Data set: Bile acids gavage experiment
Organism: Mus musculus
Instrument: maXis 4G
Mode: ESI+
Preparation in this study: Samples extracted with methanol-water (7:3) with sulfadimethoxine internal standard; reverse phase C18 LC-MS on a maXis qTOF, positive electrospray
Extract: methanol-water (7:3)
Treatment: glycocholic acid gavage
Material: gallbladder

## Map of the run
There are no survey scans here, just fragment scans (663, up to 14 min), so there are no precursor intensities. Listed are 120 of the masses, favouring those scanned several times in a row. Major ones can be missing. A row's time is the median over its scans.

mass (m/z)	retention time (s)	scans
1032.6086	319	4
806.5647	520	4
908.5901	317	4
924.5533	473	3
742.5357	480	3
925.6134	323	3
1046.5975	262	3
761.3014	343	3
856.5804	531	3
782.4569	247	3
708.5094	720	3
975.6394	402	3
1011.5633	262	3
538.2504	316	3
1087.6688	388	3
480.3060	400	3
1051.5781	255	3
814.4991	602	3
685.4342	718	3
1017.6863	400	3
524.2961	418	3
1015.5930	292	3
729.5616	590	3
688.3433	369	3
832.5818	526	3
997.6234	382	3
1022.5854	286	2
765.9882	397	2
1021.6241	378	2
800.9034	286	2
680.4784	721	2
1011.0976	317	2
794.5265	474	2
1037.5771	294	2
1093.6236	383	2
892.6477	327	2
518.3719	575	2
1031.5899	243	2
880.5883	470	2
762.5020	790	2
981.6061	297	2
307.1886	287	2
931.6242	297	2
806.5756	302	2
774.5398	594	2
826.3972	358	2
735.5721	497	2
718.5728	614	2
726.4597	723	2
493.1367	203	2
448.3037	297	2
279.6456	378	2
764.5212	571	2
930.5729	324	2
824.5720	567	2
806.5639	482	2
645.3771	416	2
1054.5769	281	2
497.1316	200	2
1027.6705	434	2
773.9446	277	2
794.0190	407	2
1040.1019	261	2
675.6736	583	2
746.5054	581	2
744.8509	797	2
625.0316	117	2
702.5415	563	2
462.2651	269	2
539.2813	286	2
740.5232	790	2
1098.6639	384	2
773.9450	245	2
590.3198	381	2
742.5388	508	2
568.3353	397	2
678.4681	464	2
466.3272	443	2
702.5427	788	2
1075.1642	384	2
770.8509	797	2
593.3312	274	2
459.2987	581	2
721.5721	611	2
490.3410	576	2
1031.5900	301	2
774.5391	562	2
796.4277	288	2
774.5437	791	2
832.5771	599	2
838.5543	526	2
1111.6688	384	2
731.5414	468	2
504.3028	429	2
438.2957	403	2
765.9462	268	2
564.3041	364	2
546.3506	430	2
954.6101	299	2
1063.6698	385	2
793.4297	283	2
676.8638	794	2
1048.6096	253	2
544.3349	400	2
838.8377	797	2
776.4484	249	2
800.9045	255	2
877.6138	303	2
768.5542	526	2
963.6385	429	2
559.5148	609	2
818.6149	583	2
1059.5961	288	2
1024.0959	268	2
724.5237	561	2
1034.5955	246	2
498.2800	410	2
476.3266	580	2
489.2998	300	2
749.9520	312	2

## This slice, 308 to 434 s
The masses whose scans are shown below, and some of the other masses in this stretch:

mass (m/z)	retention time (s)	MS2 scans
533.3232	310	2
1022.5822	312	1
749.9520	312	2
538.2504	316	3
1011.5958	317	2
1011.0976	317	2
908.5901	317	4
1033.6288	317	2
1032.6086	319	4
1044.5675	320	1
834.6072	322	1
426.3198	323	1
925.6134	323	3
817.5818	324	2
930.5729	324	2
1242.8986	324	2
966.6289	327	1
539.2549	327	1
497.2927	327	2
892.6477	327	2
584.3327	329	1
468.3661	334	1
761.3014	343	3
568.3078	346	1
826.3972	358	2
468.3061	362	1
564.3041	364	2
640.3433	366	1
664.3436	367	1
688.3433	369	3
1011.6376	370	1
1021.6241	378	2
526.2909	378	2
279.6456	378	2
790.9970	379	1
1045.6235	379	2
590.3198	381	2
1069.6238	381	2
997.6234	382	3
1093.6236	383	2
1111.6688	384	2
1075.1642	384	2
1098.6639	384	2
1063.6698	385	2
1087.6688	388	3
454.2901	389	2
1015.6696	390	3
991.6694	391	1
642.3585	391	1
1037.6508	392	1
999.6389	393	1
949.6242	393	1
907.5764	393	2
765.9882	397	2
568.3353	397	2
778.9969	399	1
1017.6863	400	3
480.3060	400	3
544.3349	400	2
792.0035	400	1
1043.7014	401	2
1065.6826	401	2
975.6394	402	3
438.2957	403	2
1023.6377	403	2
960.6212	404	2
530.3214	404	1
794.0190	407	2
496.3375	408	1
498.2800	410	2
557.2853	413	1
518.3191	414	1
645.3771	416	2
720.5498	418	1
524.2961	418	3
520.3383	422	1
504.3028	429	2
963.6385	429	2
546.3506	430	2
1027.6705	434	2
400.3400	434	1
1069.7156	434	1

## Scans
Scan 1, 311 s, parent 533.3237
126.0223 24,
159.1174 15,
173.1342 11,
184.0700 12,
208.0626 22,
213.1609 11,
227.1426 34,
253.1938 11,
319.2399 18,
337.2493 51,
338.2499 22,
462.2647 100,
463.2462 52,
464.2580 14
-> Likely Taurocholic acid, CC(CCC(=O)NCCS(=O)(=O)O)C1CCC2C3C(O)CC4CC(O)CCC4(C)C3CC(O)C12C or a close isomer (C26H45NO7S, [M+NH4]+).
Candidates for C26H45NO7S [M+NH4]+, with the chance of each: 0.48 Taurocholic acid, CC(CCC(=O)NCCS(=O)(=O)O)C1CCC2C3C(O)CC4CC(O)CCC4(C)C3CC(O)C12C; 0.09 CC(CCC(=O)NCCS(=O)(=O)O)C1CCC2C3(O)CCC4CC(O)CCC4(C)C3CC(O)C12C; 0.04 CC(CCC(=O)NCCS(=O)(=O)O)C1CCC2C3CC(O)C4CC(O)CCC4(C)C3CC(O)C12C; 0.03 CC1CC(O)CC2CC(O)C3C(CC(O)C4(C)C(C(C)CCC(=O)NCCS(=O)(=O)O)CCC34)C12; 0.36 not listed
Peak formulas, by exact mass: m/z 126.0223 C2H8NO3S+; m/z 208.0626 C7H14NO4S+; m/z 227.1426 C16H19O+; m/z 253.1938 C19H25+; m/z 462.2647 C26H40NO4S+; m/z 463.2462 C21H39N2O7S+; m/z 464.2580 C26H40O5S+•

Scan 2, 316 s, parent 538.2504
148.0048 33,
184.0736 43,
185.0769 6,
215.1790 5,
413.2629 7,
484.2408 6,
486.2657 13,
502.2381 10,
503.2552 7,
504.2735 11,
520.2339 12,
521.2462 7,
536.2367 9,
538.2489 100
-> No confident formula. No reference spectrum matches.

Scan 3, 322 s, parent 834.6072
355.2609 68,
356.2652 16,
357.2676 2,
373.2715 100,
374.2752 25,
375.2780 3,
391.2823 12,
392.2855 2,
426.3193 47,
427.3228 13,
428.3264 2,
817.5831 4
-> Composition C48H84NO10+; not identified further. Likely class: Steroids and steroid derivatives.
Peak formulas, by exact mass: m/z 355.2609 C24H35O2+; m/z 373.2715 C24H37O3+; m/z 391.2823 C24H39O4+; m/z 426.3193 C24H44NO5+; m/z 817.5831 C48H81O10+

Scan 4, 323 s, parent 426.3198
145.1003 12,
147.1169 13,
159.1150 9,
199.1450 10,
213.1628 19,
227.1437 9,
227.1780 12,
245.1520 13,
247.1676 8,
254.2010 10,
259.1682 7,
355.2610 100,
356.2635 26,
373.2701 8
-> [M+NH4]+, C24H40O5, CC(CCC(=O)O)C1CCC2C3C(O)CC4CC(O)CCC4(C)C3CC(O)C12C, cholic acid [level 2].
Peak formulas, by exact mass: m/z 145.1003 C11H13+; m/z 147.1169 C11H15+; m/z 213.1628 C16H21+; m/z 227.1780 C17H23+; m/z 355.2610 C24H35O2+

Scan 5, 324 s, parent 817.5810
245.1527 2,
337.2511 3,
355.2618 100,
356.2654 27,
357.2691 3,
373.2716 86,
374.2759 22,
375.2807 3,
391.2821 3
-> Comes out with scan 4, and together they fit one molecule, C24H40O5, as [M+NH4]+ there and [2M+H]+ here. So this ion is probably C48H81O10+.
Peak formulas, by exact mass: m/z 355.2618 C24H35O2+; m/z 373.2716 C24H37O3+

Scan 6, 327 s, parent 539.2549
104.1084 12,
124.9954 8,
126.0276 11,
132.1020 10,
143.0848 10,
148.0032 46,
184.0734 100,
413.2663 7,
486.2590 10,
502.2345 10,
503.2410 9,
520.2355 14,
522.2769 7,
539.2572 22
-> Low-mass fragments fit 143.0848 C11H11+, 132.1020 C6H14NO2+. No confident formula. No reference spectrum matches.

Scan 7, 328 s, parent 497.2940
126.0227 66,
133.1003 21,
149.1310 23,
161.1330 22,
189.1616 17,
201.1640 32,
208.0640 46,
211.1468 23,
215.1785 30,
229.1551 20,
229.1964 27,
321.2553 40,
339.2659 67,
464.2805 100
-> Low-mass fragments fit 133.1003 C10H13+. No confident formula. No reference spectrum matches.

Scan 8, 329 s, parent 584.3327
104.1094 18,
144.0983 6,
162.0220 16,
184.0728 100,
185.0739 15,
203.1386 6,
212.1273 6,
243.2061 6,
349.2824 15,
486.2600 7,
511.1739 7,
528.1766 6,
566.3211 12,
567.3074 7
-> Composition C30H51NO8P+; not identified further.
Peak formulas, by exact mass: m/z 212.1273 C11H18NO3+; m/z 486.2600 C24H41NO7P+; m/z 566.3211 C30H49NO7P+; m/z 567.3074 C30H48O8P+

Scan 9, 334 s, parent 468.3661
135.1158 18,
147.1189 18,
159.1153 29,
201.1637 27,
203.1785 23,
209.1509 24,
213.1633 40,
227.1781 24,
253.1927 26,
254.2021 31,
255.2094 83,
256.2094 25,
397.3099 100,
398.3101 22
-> [M+NH4]+ of C27H46O5; a weak lead is trihydroxycholestanoic acid, CC(CCCC(C)C1CCC2C3C(O)CC4CC(O)CCC4(C)C3CC(O)C12C)C(=O)O or something close to it.
Candidates for C27H46O5 [M+NH4]+, with the chance of each: 0.09 trihydroxycholestanoic acid, CC(CCCC(C)C1CCC2C3C(O)CC4CC(O)CCC4(C)C3CC(O)C12C)C(=O)O; 0.07 CCC1C(O)C2C(CC(O)C3(C)C(C(C)CC(C)C(=O)O)CCC23)C2(C)CCC(O)CC12; 0.04 3alpha,12alpha,22-Trihydroxy-5beta-cholestan-26-oic acid, CC(CCC(O)C(C)C1CCC2C3CCC4CC(O)CCC4(C)C3CC(O)C12C)C(=O)O; 0.03 1beta,3alpha,7alpha-trihydroxy-5beta-cholestan-26-oic acid, CC(CCCC(C)C1CCC2C3C(O)CC4CC(O)CC(O)C4(C)C3CCC12C)C(=O)O; 0.77 not listed
Peak formulas, by exact mass: m/z 135.1158 C10H15+; m/z 201.1637 C15H21+; m/z 203.1785 C15H23+; m/z 213.1633 C16H21+; m/z 227.1781 C17H23+; m/z 254.2021 C19H26+•; m/z 255.2094 C19H27+; m/z 397.3099 C27H41O2+

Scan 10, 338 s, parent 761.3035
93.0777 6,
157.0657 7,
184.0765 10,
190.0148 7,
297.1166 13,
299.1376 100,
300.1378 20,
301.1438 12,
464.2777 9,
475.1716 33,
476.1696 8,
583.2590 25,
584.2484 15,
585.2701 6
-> [M+H]+ of C39H44N4O12; a weak lead is Bilirubin glucuronide, C=CC1=C(C)C(=Cc2[nH]c(Cc3[nH]c(C=C4NC(=O)C(C)=C4C=C)c(C)c3CCC(=O)O)c(CCC(=O)OC3OC(C(=O)O)C(O)C(O)C3O)c2C)NC1=O or something close to it. Likely class: Tetrapyrroles and derivatives.
Candidates for C39H44N4O12 [M+H]+, with the chance of each: 0.23 Bilirubin glucuronide, C=CC1=C(C)C(=Cc2[nH]c(Cc3[nH]c(C=C4NC(=O)C(C)=C4C=C)c(C)c3CCC(=O)O)c(CCC(=O)OC3OC(C(=O)O)C(O)C(O)C3O)c2C)NC1=O; 0.21 mono(glucosyluronic acid)bilirubin, C=CC1=C(C)C(=Cc2[nH]c(Cc3[nH]c(C=C4NC(=O)C(C)=C4C=C)c(C)c3CCC(=O)OC3OC(C(=O)O)C(O)C(O)C3O)c(CCC(=O)O)c2C)NC1=O; 0.03 C=CC1=C(C)C(=Cc2[nH]c(Cc3[nH]c(C=C4NC(=O)C(C)=C4C=C)c(C)c3CCC(=O)O)c(CCC(=O)OC3C(O)C(O)OC(C(=O)O)C3O)c2C)NC1=O; 0.03 C=CC1=C(C)C(=Cc2[nH]c(Cc3[nH]c(C=C4NC(=O)C(C)=C4C=C)c(C)c3CCC(=O)O)c(CCC(=O)OC3C(O)OC(C(=O)O)C(O)C3O)c2C)NC1=O; 0.50 not listed
Peak formulas, by exact mass: m/z 297.1166 C11H21O9+; m/z 299.1376 C17H19N2O3+; m/z 464.2777 C29H38NO4+; m/z 476.1696 C27H26NO7+; m/z 584.2484 C31H38NO10+; m/z 585.2701 C33H37N4O6+

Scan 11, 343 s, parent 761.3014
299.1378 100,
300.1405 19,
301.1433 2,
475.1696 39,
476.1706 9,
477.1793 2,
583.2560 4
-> [M+H]+ of C39H44N4O12; a weak lead is Bilirubin glucuronide, C=CC1=C(C)C(=Cc2[nH]c(Cc3[nH]c(C=C4NC(=O)C(C)=C4C=C)c(C)c3CCC(=O)O)c(CCC(=O)OC3OC(C(=O)O)C(O)C(O)C3O)c2C)NC1=O or something close to it.
Candidates for C39H44N4O12 [M+H]+, with the chance of each: 0.23 Bilirubin glucuronide, C=CC1=C(C)C(=Cc2[nH]c(Cc3[nH]c(C=C4NC(=O)C(C)=C4C=C)c(C)c3CCC(=O)O)c(CCC(=O)OC3OC(C(=O)O)C(O)C(O)C3O)c2C)NC1=O; 0.21 mono(glucosyluronic acid)bilirubin, C=CC1=C(C)C(=Cc2[nH]c(Cc3[nH]c(C=C4NC(=O)C(C)=C4C=C)c(C)c3CCC(=O)OC3OC(C(=O)O)C(O)C(O)C3O)c(CCC(=O)O)c2C)NC1=O; 0.03 C=CC1=C(C)C(=Cc2[nH]c(Cc3[nH]c(C=C4NC(=O)C(C)=C4C=C)c(C)c3CCC(=O)O)c(CCC(=O)OC3C(O)C(O)OC(C(=O)O)C3O)c2C)NC1=O; 0.03 C=CC1=C(C)C(=Cc2[nH]c(Cc3[nH]c(C=C4NC(=O)C(C)=C4C=C)c(C)c3CCC(=O)O)c(CCC(=O)OC3C(O)OC(C(=O)O)C(O)C3O)c2C)NC1=O; 0.50 not listed
Peak formulas, by exact mass: m/z 299.1378 C17H19N2O3+; m/z 475.1696 C23H27N2O9+

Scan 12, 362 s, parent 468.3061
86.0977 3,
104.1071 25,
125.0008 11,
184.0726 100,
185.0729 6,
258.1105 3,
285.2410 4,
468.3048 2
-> Fragments are those of a lysophosphatidylcholine. Mass fits LPC 14:0, C22H46NO7P, as [M+H]+.
Peak formulas, by exact mass: m/z 104.1071 C5H14NO+; m/z 468.3048 C22H47NO7P+ (precursor)

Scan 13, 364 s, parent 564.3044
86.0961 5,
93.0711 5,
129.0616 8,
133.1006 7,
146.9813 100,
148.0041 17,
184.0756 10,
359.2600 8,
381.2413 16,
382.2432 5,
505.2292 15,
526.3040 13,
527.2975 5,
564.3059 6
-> Probably LPC 20:5, C28H48NO7P, as [M+Na]+.
Peak formulas, by exact mass: m/z 86.0961 C5H12N+; m/z 133.1006 C10H13+; m/z 146.9813 C2H5NaO4P+; m/z 381.2413 C25H33O3+; m/z 505.2292 C25H39NaO7P+; m/z 564.3059 C28H48NNaO7P+ (precursor)

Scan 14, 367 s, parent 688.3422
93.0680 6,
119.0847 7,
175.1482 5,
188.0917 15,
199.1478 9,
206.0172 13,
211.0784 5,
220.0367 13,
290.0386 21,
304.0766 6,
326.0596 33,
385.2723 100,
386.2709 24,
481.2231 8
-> C33H55NO12P+; most likely C33H54NO12P as [M+H]+. No structure assigned. A better scan would help confirm this.
Candidates for C33H54NO12P [M+H]+, with the chance of each: 0.27 CCC=CCC=CCC=CCC=CCC=CCC=CCCC(=O)OC(CO)COP(=O)(O)OCCNCC1(O)OCC(O)C(O)C1O; 0.24 CCC=CCC=CCC=CCC=CCC=CCC=CCCC(=O)OCC(O)COP(=O)(O)OCCNCC1(O)OCC(O)C(O)C1O; 0.49 not listed
Peak formulas, by exact mass: m/z 119.0847 C9H11+; m/z 175.1482 C13H19+; m/z 188.0917 C8H14NO4+; m/z 199.1478 C15H19+; m/z 220.0367 C7H11NO5P+

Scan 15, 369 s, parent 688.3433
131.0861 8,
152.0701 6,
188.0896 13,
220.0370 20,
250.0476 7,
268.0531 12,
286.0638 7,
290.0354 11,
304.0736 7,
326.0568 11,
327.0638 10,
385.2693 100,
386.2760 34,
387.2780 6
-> Best ion formula, uncertain: C33H55NO12P+.
Candidates for C33H54NO12P [M+H]+, with the chance of each: 0.33 CCC=CCC=CCC=CCC=CCC=CCC=CCCC(=O)OC(CO)COP(=O)(O)OCCNCC1(O)OCC(O)C(O)C1O; 0.14 CCC=CCC=CCC=CCC=CCC=CCC=CCCC(=O)OCC(O)COP(=O)(O)OCCNCC1(O)OCC(O)C(O)C1O; 0.53 not listed
Peak formulas, by exact mass: m/z 131.0861 C10H11+; m/z 152.0701 C8H10NO2+; m/z 220.0370 C7H11NO5P+; m/z 250.0476 C8H13NO6P+; m/z 326.0568 C17H13NO4P+; m/z 327.0638 C21H11O4+; m/z 385.2693 C18H42O6P+

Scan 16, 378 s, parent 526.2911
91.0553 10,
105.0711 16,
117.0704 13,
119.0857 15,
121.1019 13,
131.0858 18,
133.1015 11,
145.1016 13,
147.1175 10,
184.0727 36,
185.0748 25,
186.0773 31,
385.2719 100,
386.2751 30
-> Composition C27H45NO7P+; not identified further. A better scan would help confirm this.
Peak formulas, by exact mass: m/z 117.0704 C9H9+; m/z 119.0857 C9H11+; m/z 131.0858 C10H11+; m/z 133.1015 C10H13+; m/z 145.1016 C11H13+; m/z 385.2719 C25H37O3+

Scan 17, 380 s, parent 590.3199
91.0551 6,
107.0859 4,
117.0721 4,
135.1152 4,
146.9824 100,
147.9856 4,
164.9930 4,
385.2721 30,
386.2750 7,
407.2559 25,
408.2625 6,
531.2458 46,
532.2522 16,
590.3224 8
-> Composition C30H50NNaO7P+; not identified further.
Peak formulas, by exact mass: m/z 408.2625 C21H40NNaO3P+; m/z 531.2458 C27H41NaO7P+; m/z 532.2522 C27H42NaO7P+•; m/z 590.3224 C30H50NNaO7P+ (precursor)

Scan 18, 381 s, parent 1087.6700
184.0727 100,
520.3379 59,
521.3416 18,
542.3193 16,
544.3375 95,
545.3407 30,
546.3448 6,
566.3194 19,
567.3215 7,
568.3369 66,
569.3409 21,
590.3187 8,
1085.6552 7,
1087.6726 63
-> Composition C56H101N2O14P2+; not identified further. A better scan would help confirm this. Some main peaks are unassigned, so the spectrum may be mixed.

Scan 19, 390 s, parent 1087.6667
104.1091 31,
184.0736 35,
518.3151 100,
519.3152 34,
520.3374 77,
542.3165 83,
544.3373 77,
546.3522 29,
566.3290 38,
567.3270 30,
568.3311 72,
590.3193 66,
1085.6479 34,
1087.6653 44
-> Composition C56H101N2O14P2+; not identified further. A better scan would help confirm this. Some main peaks are unassigned, so the spectrum may be mixed.

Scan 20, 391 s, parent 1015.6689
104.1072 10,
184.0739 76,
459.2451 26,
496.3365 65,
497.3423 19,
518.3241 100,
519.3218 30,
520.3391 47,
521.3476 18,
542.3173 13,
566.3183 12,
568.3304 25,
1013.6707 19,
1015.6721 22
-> A weak lead: LPC 17:1, C25H50NO7P, [2M+H]+. Another ion of the same compound would help confirm this.
Peak formulas, by exact mass: m/z 104.1072 C5H14NO+; m/z 1015.6721 C50H101N2O14P2+ (precursor)

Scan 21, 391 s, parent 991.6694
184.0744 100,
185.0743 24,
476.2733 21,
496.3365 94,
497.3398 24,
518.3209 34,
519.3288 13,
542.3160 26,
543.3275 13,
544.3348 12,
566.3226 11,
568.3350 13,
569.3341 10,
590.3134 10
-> Composition C48H101N2O14P2+; not identified further. Likely class: Glycerophospholipids.
Peak formulas, by exact mass: m/z 566.3226 C23H54NO10P2+; m/z 568.3350 C23H56NO10P2+

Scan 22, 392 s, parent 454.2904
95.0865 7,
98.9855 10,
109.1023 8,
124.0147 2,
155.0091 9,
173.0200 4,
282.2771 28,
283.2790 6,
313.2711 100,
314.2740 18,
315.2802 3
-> Lipid: LPE 16:0 (C21H44NO7P, [M+H]+).
Peak formulas, by exact mass: m/z 155.0091 C3H8O5P+; m/z 173.0200 C3H10O6P+; m/z 282.2771 C18H36NO+

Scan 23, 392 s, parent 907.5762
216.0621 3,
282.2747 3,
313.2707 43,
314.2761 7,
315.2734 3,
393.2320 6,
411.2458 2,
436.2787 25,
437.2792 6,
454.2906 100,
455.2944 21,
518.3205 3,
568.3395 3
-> Appears at about the same time as scan 22, and the two masses fit one molecule, C21H44NO7P, as [M+H]+ there and [2M+H]+ here. That would make the ion C42H89N2O14P2+.
Peak formulas, by exact mass: m/z 436.2787 C21H43NO6P+; m/z 454.2906 C21H45NO7P+

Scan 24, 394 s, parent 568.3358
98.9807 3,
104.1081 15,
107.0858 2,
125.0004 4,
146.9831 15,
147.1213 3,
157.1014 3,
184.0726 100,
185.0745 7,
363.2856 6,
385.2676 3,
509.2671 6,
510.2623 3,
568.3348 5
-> Composition C30H51NO7P+; not identified further.
Peak formulas, by exact mass: m/z 146.9831 C4H4O4P+; m/z 509.2671 C27H42O7P+; m/z 568.3348 C30H51NO7P+ (precursor)

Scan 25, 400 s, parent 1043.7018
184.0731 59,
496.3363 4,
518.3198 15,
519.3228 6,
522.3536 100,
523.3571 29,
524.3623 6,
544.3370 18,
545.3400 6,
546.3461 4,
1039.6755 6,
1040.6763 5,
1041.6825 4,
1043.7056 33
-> Composition C52H105N2O14P2+; not identified further. Some main peaks are unassigned, so the spectrum may be mixed.

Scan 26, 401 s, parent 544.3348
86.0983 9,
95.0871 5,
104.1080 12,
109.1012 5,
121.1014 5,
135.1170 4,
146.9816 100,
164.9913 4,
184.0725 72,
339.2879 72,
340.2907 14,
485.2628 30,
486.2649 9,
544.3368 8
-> Composition C26H52NNaO7P+; not identified further. Likely class: Glycerophospholipids.
Peak formulas, by exact mass: m/z 109.1012 C8H13+; m/z 121.1014 C9H13+; m/z 135.1170 C10H15+; m/z 146.9816 C2H5NaO4P+; m/z 164.9913 C2H7NaO5P+; m/z 339.2879 C21H39O3+; m/z 485.2628 C23H43NaO7P+; m/z 544.3368 C26H52NNaO7P+ (precursor)

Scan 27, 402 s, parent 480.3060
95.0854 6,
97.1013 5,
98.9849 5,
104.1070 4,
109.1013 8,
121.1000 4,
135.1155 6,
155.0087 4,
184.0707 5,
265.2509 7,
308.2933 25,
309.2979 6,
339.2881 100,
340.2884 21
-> Lipid: LPE 18:1 (C23H46NO7P, [M+H]+).
Peak formulas, by exact mass: m/z 95.0854 C7H11+; m/z 97.1013 C7H13+; m/z 98.9849 H4O4P+; m/z 109.1013 C8H13+; m/z 121.1000 C9H13+; m/z 135.1155 C10H15+; m/z 265.2509 C18H33O+; m/z 308.2933 C20H38NO+; m/z 339.2881 C21H39O3+

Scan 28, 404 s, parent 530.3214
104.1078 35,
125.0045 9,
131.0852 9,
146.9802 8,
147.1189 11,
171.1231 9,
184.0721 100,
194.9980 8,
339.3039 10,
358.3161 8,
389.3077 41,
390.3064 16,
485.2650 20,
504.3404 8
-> Composition C27H49NO7P+; not identified further.
Peak formulas, by exact mass: m/z 131.0852 C10H11+; m/z 339.3039 C25H39+; m/z 485.2650 C25H42O7P+

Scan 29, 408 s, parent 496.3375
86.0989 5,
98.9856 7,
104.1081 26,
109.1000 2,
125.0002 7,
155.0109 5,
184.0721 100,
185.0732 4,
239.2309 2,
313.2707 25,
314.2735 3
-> Lipid: LPC 16:0 (C24H50NO7P, [M+H]+).
Peak formulas, by exact mass: m/z 125.0002 C2H6O4P+; m/z 155.0109 C3H8O5P+

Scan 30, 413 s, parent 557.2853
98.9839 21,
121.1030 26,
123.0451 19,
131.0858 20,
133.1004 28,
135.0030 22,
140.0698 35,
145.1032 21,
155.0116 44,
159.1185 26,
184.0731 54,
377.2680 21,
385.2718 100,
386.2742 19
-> Low-mass fragments fit 133.1004 C10H13+, 131.0858 C10H11+. No confident formula. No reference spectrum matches.

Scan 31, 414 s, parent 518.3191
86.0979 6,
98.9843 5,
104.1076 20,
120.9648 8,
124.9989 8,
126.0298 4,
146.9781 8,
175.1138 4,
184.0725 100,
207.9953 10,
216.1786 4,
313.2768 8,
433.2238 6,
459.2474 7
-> Composition C24H50NNaO7P+; not identified further.
Peak formulas, by exact mass: m/z 104.1076 C5H14NO+; m/z 459.2474 C21H41NaO7P+

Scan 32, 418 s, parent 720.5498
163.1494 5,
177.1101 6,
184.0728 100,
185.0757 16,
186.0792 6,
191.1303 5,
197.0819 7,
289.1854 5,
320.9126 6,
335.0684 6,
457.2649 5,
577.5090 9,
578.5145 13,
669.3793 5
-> PC 31:0, C39H78NO8P, [M+H]+; phosphatidylcholine by its class-specific fragments. Only the total of carbons and double bonds is known.
Peak formulas, by exact mass: m/z 578.5145 C36H68NO4+

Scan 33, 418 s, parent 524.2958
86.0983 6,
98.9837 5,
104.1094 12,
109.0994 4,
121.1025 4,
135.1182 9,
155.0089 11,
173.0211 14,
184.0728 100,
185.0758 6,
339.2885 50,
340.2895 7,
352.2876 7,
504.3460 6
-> Lipid LPS 18:1 (C24H46NO9P, [M+H]+); chains and positions are not fixed.
Peak formulas, by exact mass: m/z 98.9837 H4O4P+; m/z 173.0211 C3H10O6P+; m/z 339.2885 C21H39O3+

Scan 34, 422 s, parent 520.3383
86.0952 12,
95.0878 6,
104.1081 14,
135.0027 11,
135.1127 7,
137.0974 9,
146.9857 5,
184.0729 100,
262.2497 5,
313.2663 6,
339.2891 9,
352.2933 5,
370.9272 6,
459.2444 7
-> C26H51NO7P+; most likely C26H50NO7P as [M+H]+. No structure assigned.
Peak formulas, by exact mass: m/z 86.0952 C5H12N+; m/z 339.2891 C21H39O3+

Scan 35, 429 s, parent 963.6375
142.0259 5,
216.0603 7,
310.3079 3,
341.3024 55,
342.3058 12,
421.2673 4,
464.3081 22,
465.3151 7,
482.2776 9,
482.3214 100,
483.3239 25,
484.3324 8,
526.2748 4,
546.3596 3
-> Composition C46H97N2O14P2+; not identified further.
Peak formulas, by exact mass: m/z 142.0259 C2H9NO4P+; m/z 341.3024 C21H41O3+; m/z 482.2776 C22H46NO6P2+; m/z 482.3214 C23H49NO7P+

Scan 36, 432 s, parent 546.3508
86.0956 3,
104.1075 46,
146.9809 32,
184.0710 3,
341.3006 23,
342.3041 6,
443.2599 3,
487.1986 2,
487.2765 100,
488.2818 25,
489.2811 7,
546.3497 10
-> C26H54NO7P, seen as [M+Na]+: LPC 18:0.
Peak formulas, by exact mass: m/z 86.0956 C5H12N+; m/z 104.1075 C5H14NO+; m/z 146.9809 C2H5NaO4P+; m/z 487.2765 C23H45NaO7P+; m/z 546.3497 C26H54NNaO7P+ (precursor)

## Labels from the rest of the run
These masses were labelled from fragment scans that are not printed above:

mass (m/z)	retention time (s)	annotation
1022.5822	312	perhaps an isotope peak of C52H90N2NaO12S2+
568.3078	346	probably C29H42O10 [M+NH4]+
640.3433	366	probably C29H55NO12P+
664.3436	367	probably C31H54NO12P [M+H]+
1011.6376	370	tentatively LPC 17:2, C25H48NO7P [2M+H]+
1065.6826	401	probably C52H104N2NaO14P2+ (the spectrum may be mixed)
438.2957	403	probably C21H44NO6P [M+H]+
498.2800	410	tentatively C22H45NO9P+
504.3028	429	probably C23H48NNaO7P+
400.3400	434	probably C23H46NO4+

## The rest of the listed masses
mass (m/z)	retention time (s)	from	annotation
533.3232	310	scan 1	likely Taurocholic acid or an isomer, C26H45NO7S [M+NH4]+
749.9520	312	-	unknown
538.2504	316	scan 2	unknown
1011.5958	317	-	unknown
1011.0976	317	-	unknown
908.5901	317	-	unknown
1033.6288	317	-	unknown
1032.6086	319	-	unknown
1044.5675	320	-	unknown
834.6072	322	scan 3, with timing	probably [2M+NH4]+ of the molecule that gives 426.3198 (putatively cholic acid)
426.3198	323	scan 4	putatively cholic acid, C24H40O5 [M+NH4]+
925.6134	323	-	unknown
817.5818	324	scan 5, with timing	probably [2M+H]+ of the molecule that gives 426.3198 (putatively cholic acid)
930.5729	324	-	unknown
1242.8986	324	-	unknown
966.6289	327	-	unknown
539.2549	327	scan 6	unknown
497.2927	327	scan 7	unknown
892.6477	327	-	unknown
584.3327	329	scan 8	C30H51NO8P+
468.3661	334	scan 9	tentatively trihydroxycholestanoic acid or an isomer, C27H46O5 [M+NH4]+
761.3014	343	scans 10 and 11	tentatively Bilirubin glucuronide or an isomer, C39H44N4O12 [M+H]+
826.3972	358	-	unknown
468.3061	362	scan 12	LPC 14:0, C22H46NO7P [M+H]+
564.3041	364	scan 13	likely LPC 20:5, C28H48NO7P [M+Na]+
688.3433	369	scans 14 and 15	probably C33H54NO12P [M+H]+
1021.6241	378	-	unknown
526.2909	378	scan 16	probably C27H45NO7P+
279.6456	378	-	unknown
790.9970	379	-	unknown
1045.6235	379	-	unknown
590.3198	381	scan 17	C30H50NNaO7P+
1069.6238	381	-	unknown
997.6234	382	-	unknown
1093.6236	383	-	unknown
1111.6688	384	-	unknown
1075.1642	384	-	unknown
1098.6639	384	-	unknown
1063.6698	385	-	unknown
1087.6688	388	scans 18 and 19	probably C56H101N2O14P2+ (the spectrum may be mixed)
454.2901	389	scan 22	LPE 16:0, C21H44NO7P [M+H]+
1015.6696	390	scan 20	tentatively LPC 17:1, C25H50NO7P [2M+H]+
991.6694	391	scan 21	C48H101N2O14P2+
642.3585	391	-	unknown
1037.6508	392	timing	probably [2M+Na]+ of the molecule that gives 1015.6696 (tentatively LPC 17:1)
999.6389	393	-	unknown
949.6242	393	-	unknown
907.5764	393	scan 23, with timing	probably [2M+H]+ of the molecule that gives 454.2901 (LPE 16:0)
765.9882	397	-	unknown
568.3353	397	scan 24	C30H51NO7P+
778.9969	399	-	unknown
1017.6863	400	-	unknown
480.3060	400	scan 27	LPE 18:1, C23H46NO7P [M+H]+
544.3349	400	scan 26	C26H52NNaO7P+
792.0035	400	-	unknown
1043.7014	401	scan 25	probably C52H105N2O14P2+ (the spectrum may be mixed)
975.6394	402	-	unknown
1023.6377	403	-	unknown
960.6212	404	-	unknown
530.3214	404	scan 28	C27H49NO7P+
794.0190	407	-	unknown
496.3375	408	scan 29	LPC 16:0, C24H50NO7P [M+H]+
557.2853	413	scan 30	unknown
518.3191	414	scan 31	C24H50NNaO7P+
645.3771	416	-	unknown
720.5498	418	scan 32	PC 31:0, C39H78NO8P [M+H]+
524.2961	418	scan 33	LPS 18:1, C24H46NO9P [M+H]+
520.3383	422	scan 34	probably C26H50NO7P [M+H]+
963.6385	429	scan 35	C46H97N2O14P2+
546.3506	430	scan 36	putatively LPC 18:0, C26H54NO7P [M+Na]+
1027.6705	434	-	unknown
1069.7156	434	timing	probably [2M+Na]+ of the molecule that gives 546.3506 (putatively LPC 18:0)

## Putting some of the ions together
- At 323 s, 3 masses probably come from one molecule, putatively cholic acid (C24H40O5): 426.3198 [M+NH4]+, 817.5818 [2M+H]+ and 834.6072 [2M+NH4]+.
- At 389 s, 2 masses probably come from one molecule, LPE 16:0 (C21H44NO7P): 454.2901 [M+H]+ and 907.5764 [2M+H]+.
- At 390 s, 2 masses probably come from one molecule, tentatively LPC 17:1 (C25H50NO7P): 1015.6696 [2M+H]+ and 1037.6508 [2M+Na]+.
- At 430 s, 2 masses probably come from one molecule, putatively LPC 18:0 (C26H54NO7P): 546.3506 [M+Na]+ and 1069.7156 [2M+Na]+.